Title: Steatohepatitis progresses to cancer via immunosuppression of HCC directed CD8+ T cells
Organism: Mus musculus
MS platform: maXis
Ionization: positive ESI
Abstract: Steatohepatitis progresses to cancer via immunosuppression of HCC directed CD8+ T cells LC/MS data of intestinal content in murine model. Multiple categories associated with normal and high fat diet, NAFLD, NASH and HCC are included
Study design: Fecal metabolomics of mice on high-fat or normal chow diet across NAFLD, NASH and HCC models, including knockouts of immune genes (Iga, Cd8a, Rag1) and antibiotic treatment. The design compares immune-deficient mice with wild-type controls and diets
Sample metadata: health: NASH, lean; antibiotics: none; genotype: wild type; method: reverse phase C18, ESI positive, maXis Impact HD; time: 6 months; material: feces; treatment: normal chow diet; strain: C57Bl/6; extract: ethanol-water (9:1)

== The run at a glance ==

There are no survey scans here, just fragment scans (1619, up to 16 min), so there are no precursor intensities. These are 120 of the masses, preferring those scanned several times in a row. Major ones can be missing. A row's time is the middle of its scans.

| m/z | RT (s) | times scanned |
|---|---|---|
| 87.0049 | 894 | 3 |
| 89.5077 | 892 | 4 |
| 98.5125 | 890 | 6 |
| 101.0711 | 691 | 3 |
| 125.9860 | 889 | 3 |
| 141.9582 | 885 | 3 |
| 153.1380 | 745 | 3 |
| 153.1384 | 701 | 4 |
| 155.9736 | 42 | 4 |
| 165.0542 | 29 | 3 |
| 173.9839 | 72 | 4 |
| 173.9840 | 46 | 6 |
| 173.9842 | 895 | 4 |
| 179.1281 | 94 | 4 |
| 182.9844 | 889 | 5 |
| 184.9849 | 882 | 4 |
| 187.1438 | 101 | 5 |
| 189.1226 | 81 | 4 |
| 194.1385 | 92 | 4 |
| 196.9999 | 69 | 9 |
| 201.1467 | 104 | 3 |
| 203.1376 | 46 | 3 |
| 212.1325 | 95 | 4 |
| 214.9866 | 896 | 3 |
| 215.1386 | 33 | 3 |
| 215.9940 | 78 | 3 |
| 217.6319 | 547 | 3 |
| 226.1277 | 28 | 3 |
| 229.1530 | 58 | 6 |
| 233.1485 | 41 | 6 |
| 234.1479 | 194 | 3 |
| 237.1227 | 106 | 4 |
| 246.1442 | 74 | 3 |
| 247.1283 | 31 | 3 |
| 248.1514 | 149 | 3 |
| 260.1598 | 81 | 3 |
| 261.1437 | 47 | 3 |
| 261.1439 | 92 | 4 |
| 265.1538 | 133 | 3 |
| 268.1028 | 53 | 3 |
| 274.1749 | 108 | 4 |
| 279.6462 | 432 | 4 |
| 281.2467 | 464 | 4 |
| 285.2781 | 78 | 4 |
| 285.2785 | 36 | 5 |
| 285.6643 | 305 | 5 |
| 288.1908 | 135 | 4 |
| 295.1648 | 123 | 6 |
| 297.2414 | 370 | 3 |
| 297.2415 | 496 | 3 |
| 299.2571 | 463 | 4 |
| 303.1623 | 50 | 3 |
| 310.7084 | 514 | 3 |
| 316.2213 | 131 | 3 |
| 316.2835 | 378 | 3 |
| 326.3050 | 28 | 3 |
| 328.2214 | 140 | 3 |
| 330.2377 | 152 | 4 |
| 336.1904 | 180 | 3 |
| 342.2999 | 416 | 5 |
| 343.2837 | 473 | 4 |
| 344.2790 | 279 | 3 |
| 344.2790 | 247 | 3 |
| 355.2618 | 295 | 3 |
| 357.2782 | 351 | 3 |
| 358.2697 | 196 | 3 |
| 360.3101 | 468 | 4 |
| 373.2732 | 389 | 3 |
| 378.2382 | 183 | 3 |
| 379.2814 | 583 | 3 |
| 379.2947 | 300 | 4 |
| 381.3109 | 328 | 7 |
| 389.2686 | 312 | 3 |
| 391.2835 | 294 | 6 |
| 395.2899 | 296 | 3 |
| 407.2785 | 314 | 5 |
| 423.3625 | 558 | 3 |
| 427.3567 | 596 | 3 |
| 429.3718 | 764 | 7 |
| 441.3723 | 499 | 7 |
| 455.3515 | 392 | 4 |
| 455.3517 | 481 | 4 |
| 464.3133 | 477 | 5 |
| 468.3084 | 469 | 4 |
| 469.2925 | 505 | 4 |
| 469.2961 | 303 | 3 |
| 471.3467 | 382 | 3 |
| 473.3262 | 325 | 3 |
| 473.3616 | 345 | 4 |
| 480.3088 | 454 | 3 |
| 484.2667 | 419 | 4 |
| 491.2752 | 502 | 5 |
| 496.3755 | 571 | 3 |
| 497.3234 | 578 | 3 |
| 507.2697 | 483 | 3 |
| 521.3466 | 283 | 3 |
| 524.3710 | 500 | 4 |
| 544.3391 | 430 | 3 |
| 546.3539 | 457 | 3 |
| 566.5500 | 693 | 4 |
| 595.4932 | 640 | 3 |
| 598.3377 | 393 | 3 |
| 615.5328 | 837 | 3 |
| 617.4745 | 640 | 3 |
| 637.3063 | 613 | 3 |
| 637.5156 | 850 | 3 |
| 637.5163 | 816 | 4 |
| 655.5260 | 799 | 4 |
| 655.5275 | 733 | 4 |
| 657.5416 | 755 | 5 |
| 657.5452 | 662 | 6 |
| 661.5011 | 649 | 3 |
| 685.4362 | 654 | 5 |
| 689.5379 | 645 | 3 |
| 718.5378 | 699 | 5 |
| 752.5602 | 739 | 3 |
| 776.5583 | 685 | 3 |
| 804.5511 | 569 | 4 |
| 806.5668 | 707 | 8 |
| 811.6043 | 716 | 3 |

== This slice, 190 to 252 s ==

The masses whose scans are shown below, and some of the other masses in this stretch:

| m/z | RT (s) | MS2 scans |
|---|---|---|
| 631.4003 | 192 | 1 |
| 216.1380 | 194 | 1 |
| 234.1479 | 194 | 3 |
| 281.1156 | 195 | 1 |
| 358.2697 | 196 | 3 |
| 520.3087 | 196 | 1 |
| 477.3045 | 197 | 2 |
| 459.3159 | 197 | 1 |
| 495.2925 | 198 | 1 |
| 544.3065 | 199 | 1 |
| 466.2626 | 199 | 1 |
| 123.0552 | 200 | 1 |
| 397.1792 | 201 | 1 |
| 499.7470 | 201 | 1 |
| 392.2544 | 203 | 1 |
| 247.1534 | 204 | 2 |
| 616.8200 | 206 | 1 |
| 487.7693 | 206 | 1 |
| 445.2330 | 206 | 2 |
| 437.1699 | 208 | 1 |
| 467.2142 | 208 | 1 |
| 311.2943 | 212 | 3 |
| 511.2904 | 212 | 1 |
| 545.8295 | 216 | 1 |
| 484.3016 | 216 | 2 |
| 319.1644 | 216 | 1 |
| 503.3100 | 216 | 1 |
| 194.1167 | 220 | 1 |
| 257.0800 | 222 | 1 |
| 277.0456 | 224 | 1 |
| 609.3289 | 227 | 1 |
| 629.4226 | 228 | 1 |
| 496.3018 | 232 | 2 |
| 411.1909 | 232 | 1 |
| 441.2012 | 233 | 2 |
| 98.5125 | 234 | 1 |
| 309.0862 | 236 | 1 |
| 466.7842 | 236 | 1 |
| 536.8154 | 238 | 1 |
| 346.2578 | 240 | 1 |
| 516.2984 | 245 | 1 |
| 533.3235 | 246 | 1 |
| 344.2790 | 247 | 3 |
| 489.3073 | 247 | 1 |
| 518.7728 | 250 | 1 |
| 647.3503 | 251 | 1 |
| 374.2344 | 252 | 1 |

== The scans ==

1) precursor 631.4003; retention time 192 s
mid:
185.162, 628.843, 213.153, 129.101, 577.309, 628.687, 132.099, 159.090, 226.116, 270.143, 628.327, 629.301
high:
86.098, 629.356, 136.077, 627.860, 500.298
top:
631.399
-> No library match. No confident formula.

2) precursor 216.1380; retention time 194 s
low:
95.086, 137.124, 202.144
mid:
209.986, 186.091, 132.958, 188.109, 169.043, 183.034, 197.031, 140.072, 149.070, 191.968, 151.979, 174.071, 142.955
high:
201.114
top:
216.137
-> Composition C14H18NO+; not identified further.

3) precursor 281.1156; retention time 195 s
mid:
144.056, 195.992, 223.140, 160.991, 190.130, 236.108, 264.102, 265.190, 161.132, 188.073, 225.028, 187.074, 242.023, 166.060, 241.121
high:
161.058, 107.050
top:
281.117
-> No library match. No confident formula. Small ions: 161.132 C12H17+, 107.050 C7H7O+.

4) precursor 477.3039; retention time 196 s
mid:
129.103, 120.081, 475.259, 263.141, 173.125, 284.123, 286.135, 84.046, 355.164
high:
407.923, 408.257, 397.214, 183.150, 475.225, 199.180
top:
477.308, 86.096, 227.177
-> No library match. No confident formula. Small ions: 120.081 C8H10N+, 86.096 C5H12N+.

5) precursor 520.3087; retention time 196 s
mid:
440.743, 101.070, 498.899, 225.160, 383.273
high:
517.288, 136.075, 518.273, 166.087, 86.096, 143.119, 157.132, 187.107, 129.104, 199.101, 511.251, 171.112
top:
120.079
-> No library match. No confident formula. Small ions: 143.119 C7H15N2O+, 101.070 C4H9N2O+, 86.096 C5H12N+.

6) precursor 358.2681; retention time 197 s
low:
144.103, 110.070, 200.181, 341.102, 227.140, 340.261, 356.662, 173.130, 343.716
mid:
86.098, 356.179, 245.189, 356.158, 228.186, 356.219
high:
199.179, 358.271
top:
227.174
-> Ion C18H36N3O4+, likely [M+H]+ of C18H35N3O4; structure open. A better scan would help confirm this. Confidence 0.91.
Assigned peaks:
- 358.271: C18H36N3O4+ (precursor)
- 245.189: C17H25O+
- 228.186: C17H24+•
- 227.174: C12H23N2O2+
- 227.140: C11H19N2O3+
- 199.179: C11H23N2O+

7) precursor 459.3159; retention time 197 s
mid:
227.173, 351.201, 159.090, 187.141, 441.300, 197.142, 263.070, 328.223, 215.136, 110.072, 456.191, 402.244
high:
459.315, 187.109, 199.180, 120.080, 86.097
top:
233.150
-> Ion C22H43N4O6+, likely [M+H]+ of C22H42N4O6; structure open. A better scan would help confirm this. Confidence 0.85.
Assigned peaks:
- 459.315: C22H43N4O6+ (precursor)
- 402.244: C18H34N4O6+•
- 328.223: C16H30N3O4+
- 233.150: C10H21N2O4+
- 199.180: C11H23N2O+
- 187.109: C11H13N3+•
- 120.080: C8H10N+
- 110.072: C5H8N3+
- 86.097: C5H12N+

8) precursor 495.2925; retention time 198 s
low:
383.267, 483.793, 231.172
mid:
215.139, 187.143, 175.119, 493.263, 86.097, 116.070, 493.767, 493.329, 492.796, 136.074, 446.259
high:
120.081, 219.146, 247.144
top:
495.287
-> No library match. No confident formula. Small ions: 120.081 C8H10N+, 116.070 C5H10NO2+, 86.097 C5H12N+.

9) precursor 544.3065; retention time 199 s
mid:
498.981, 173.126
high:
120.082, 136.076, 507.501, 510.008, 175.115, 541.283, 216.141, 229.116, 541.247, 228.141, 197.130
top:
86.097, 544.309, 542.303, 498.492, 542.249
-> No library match. No confident formula. Small ions: 136.076 C8H10NO+.

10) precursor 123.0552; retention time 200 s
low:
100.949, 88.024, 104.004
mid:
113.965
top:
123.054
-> Tentative composition C6H7N2O+.

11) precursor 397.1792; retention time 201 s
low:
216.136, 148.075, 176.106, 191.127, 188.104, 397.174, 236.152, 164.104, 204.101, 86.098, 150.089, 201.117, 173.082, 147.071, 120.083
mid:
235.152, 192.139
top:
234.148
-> Tentative composition C19H29N2O5S+. Confidence 0.81.
Assigned peaks:
- 397.174: C19H29N2O5S+ (precursor)
- 234.148: C14H20NO2+
- 216.136: C14H18NO+
- 176.106: C11H14NO+
- 148.075: C9H10NO+

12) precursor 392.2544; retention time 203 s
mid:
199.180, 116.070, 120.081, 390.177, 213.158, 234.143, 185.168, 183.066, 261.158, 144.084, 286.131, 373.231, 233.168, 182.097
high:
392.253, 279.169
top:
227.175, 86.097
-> Tentative composition C21H34N3O4+. Confidence 0.61.
Assigned peaks:
- 392.253: C21H34N3O4+ (precursor)
- 279.169: C15H23N2O3+
- 261.158: C15H21N2O2+
- 234.143: C9H20N3O4+
- 227.175: C12H23N2O2+
- 199.180: C11H23N2O+
- 183.066: C9H11O4+
- 182.097: C13H12N+
- 120.081: C8H10N+
- 116.070: C5H10NO2+
- 86.097: C5H12N+
Chance of each structure for C21H33N3O4 [M+H]+:
- Leu-Leu-Phe, CC(C)CC(N)C(=O)NC(CC(C)C)C(=O)NC(Cc1ccccc1)C(=O)O (0.14)
- Ile-Phe-Leu, CCC(C)C(N)C(=O)NC(Cc1ccccc1)C(=O)NC(CC(C)C)C(=O)O (0.07)
- Leu-Phe-Leu, CC(C)CC(N)C(=O)NC(Cc1ccccc1)C(=O)NC(CC(C)C)C(=O)O (0.06)
- Ile-Leu-Phe, CCC(C)C(N)C(=O)NC(CC(C)C)C(=O)NC(Cc1ccccc1)C(=O)O (0.05)
- Leu-Ile-Phe, CCC(C)C(NC(=O)C(N)CC(C)C)C(=O)NC(Cc1ccccc1)C(=O)O (0.05)
- none of these (0.63)

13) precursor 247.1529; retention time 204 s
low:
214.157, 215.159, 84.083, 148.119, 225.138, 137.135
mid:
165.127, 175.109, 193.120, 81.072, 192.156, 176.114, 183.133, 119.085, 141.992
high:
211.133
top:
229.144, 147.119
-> Ion C12H23O5+, likely [M+H]+ of C12H22O5; structure open.

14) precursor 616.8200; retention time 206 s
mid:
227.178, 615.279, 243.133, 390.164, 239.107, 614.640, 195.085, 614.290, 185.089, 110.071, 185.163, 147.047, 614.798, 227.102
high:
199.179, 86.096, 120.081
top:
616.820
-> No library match. No confident formula. Small ions: 120.081 C8H10N+, 86.096 C5H12N+.

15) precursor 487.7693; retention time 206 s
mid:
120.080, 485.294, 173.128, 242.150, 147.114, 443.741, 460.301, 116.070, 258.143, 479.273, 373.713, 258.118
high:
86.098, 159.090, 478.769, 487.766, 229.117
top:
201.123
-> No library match. No confident formula. Small ions: 120.080 C8H10N+, 116.070 C5H10NO2+.

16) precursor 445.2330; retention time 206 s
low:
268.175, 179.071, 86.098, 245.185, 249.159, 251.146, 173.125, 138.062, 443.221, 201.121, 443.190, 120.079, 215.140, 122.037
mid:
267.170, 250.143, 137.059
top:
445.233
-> [M+H]+ of C24H32N2O6; best candidate, uncertain: JBIR-94, COc1cc(CCC(=O)NCCCCNC(=O)CCc2ccc(O)c(OC)c2)ccc1O. Confidence 0.64. Class: Phenols.
Assigned peaks:
- 445.233: C24H33N2O6+ (precursor)
- 267.170: C14H23N2O3+
- 250.143: C14H20NO3+
- 249.159: C14H21N2O2+
- 245.185: C12H25N2O3+
- 179.071: C10H11O3+
- 137.059: C8H9O2+
Chance of each structure for C24H32N2O6 [M+H]+:
- JBIR-94, COc1cc(CCC(=O)NCCCCNC(=O)CCc2ccc(O)c(OC)c2)ccc1O (0.64)
- none of these (0.36)

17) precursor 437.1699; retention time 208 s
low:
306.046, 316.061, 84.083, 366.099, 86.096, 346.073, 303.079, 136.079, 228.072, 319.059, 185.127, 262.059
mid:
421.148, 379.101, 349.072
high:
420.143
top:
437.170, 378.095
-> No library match. Formula candidates: C16H29N4O8S+, score 0.30. Precursor loses NH3 to 420.143, C3H9N to 378.095. Small ions: 86.096 C5H12N+.

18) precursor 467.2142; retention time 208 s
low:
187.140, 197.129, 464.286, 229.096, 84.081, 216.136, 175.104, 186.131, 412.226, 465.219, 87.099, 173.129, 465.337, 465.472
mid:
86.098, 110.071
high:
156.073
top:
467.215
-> Elutes with scan 16, and the two masses fit one molecule, C24H32N2O6, as [M+H]+ there and [M+Na]+ here. The ion is then C24H32N2NaO6+.

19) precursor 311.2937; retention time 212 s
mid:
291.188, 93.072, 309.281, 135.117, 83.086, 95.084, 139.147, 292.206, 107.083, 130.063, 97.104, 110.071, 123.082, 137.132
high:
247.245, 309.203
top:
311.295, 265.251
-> Ion C20H39O2+, likely [M+H]+ of C20H38O2; structure open.

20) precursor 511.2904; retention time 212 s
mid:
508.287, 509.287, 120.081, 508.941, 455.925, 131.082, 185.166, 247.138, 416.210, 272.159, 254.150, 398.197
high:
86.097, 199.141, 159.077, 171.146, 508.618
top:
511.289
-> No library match. No confident formula. Small ions: 120.081 C8H10N+.

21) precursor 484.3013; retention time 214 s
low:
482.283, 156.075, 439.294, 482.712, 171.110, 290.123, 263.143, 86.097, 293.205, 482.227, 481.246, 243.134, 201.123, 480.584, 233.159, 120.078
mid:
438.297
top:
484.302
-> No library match. No confident formula. Precursor loses CH2O2 to 438.297. Small ions: 86.097 C5H12N+.

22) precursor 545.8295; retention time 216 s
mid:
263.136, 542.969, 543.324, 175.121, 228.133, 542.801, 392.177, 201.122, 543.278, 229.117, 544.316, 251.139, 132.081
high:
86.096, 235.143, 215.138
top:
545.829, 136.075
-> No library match. No confident formula. Small ions: 132.081 C9H10N+, 86.096 C5H12N+.

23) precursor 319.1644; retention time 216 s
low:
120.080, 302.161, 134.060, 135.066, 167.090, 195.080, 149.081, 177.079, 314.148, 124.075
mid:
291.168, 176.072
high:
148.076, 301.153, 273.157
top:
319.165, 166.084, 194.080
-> Ion C17H23N2O4+, likely [M+H]+ of C17H22N2O4; structure open. Confidence 0.93.
Assigned peaks:
- 319.165: C17H23N2O4+ (precursor)
- 302.161: C17H22N2O3+•
- 301.153: C17H21N2O3+
- 291.168: C16H23N2O3+
- 273.157: C16H21N2O2+
- 195.080: C14H11O+
- 194.080: C10H12NO3+
- 148.076: C9H10NO+
- 134.060: C8H8NO+
- 124.075: C7H10NO+
- 120.080: C8H10N+

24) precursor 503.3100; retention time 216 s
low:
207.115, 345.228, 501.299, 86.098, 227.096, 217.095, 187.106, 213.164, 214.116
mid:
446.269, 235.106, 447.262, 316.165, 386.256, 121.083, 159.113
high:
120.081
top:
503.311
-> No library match. No confident formula. Small ions: 120.081 C8H10N+.

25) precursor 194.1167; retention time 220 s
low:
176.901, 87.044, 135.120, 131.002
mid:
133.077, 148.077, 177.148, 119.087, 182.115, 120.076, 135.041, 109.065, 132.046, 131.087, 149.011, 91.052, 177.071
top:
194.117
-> Tentative composition C11H16NO2+.

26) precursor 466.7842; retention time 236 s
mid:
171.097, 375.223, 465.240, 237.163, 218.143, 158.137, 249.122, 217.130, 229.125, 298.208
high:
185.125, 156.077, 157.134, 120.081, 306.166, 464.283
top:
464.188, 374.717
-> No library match. No confident formula. Small ions: 157.134 C8H17N2O+, 120.081 C8H10N+.

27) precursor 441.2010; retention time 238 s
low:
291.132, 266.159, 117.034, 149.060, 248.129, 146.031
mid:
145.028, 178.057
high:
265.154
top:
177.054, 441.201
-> [M+H]+ of Diferuloyl putrescine (C24H28N2O6); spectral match. COc1cc(C=CC(=O)NCCCCNC(=O)C=Cc2ccc(O)c(OC)c2)ccc1O.
Assigned peaks:
- 441.201: C24H29N2O6+ (precursor)
- 265.154: C14H21N2O3+ from *NCCCCNC(=O)C=Cc1ccc(O)c(OC)c1
- 248.129: C14H18NO3+ from *CCCCNC(=O)C=Cc1ccc(O)c(OC)c1
- 177.054: C10H9O3+ feruloyl acylium
- 149.060: C9H9O2+ from *C=Cc1ccc(O)c(OC)c1
- 145.028: C9H5O2+
- 117.034: C8H5O+

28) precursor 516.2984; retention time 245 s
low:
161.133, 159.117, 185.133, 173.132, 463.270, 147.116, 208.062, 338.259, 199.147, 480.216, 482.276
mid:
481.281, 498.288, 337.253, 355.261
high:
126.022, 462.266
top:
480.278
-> [M+H]+ of C26H45NO7S. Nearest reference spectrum taurohyocholic acid, CC(CCC(=O)NCCS(=O)(=O)O)C1CCC2C3C(O)C(O)C4CC(O)CCC4(C)C3CCC12C; the fit is partial, so an isomer is as likely. Could also be Taurocholic acid (CC(CCC(O)=NCCS(=O)(=O)O)C1CCC2C3C(O)CC4CC(O)CCC4(C)C3CC(O)C12C).
Assigned peaks:
- 480.278: C26H42NO5S+
- 462.266: C26H40NO4S+
- 355.261: C24H35O2+
- 208.062: C7H14NO4S+
- 199.147: C15H19+
- 185.133: C14H17+
- 173.132: C13H17+
- 159.117: C12H15+
- 147.116: C11H15+
- 126.022: C2H8NO3S+

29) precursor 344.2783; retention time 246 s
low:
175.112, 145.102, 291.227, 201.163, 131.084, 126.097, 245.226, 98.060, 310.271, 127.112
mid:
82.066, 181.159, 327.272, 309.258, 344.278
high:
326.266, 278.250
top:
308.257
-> Composition C19H38NO4+; not identified further. Confidence 0.98.
Assigned peaks:
- 344.278: C19H38NO4+ (precursor)
- 326.266: C19H36NO3+
- 308.257: C19H34NO2+
- 245.226: C18H29+
- 181.159: C12H21O+
- 175.112: C12H15O+
- 131.084: C10H11+
- 127.112: C8H15O+
- 98.060: C5H8NO+
- 82.066: C5H8N+

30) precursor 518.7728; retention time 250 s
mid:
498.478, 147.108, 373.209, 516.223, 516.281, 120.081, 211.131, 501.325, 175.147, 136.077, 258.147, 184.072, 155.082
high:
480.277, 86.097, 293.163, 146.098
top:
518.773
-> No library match. No confident formula. Small ions: 120.081 C8H10N+, 86.097 C5H12N+.

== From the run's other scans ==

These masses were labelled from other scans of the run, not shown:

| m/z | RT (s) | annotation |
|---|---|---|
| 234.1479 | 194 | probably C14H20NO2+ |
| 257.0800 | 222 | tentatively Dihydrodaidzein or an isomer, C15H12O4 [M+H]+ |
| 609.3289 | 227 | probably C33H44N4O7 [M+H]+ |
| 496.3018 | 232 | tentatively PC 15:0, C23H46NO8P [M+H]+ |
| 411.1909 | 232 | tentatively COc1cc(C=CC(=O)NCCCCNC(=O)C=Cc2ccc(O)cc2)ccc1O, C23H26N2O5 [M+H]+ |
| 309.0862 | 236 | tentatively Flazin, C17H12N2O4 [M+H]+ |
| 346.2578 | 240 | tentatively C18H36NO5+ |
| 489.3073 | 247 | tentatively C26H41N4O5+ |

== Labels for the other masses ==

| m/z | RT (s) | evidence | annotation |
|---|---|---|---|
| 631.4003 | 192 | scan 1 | unlabelled |
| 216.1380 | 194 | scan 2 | probably C14H18NO+ |
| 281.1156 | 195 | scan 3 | unlabelled |
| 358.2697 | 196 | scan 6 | probably C18H35N3O4 [M+H]+ |
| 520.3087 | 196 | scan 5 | unlabelled |
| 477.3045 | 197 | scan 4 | unlabelled |
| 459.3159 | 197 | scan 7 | probably C22H42N4O6 [M+H]+ |
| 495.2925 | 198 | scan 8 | unlabelled |
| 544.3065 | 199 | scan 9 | unlabelled |
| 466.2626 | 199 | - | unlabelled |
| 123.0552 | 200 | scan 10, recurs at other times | tentatively C6H7N2O+ (perhaps background, or a peak's tail) |
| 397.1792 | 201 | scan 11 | tentatively C19H29N2O5S+ |
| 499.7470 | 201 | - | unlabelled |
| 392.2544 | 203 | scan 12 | tentatively C21H34N3O4+ |
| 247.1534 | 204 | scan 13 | probably C12H22O5 [M+H]+ |
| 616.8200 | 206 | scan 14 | unlabelled |
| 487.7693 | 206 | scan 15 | unlabelled |
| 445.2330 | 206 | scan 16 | tentatively JBIR-94, C24H32N2O6 [M+H]+ |
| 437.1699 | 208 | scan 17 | unlabelled |
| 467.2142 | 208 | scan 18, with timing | probably [M+Na]+ of the molecule that gives 445.2330 (tentatively JBIR-94) |
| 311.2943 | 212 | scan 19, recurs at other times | probably C20H38O2 [M+H]+ (perhaps background, or a peak's tail) |
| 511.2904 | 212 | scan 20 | unlabelled |
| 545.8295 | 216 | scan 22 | unlabelled |
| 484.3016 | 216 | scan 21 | unlabelled |
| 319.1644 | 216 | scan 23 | probably C17H22N2O4 [M+H]+ |
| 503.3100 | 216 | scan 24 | unlabelled |
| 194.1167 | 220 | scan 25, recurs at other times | tentatively C11H16NO2+ (perhaps background, or a peak's tail) |
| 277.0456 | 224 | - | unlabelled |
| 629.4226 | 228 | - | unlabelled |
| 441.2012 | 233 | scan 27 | putatively Diferuloyl putrescine, C24H28N2O6 [M+H]+ |
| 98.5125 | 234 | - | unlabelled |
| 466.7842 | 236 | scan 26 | unlabelled |
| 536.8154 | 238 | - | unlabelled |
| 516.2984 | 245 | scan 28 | tentatively taurohyocholic acid or an isomer, C26H45NO7S [M+H]+ |
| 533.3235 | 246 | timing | probably [M+NH4]+ of the molecule that gives 516.2984 (tentatively taurohyocholic acid or an isomer) |
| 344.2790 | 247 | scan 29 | C19H38NO4+ |
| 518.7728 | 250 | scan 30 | unlabelled |
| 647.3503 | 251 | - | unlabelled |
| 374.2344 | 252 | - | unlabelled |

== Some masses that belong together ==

- At 206 s, 2 masses probably come from one molecule, tentatively JBIR-94 (C24H32N2O6): 445.2330 [M+H]+ and 467.2142 [M+Na]+.
- At 245 s, 2 masses probably come from one molecule, tentatively taurohyocholic acid or an isomer (C26H45NO7S): 516.2984 [M+H]+ and 533.3235 [M+NH4]+.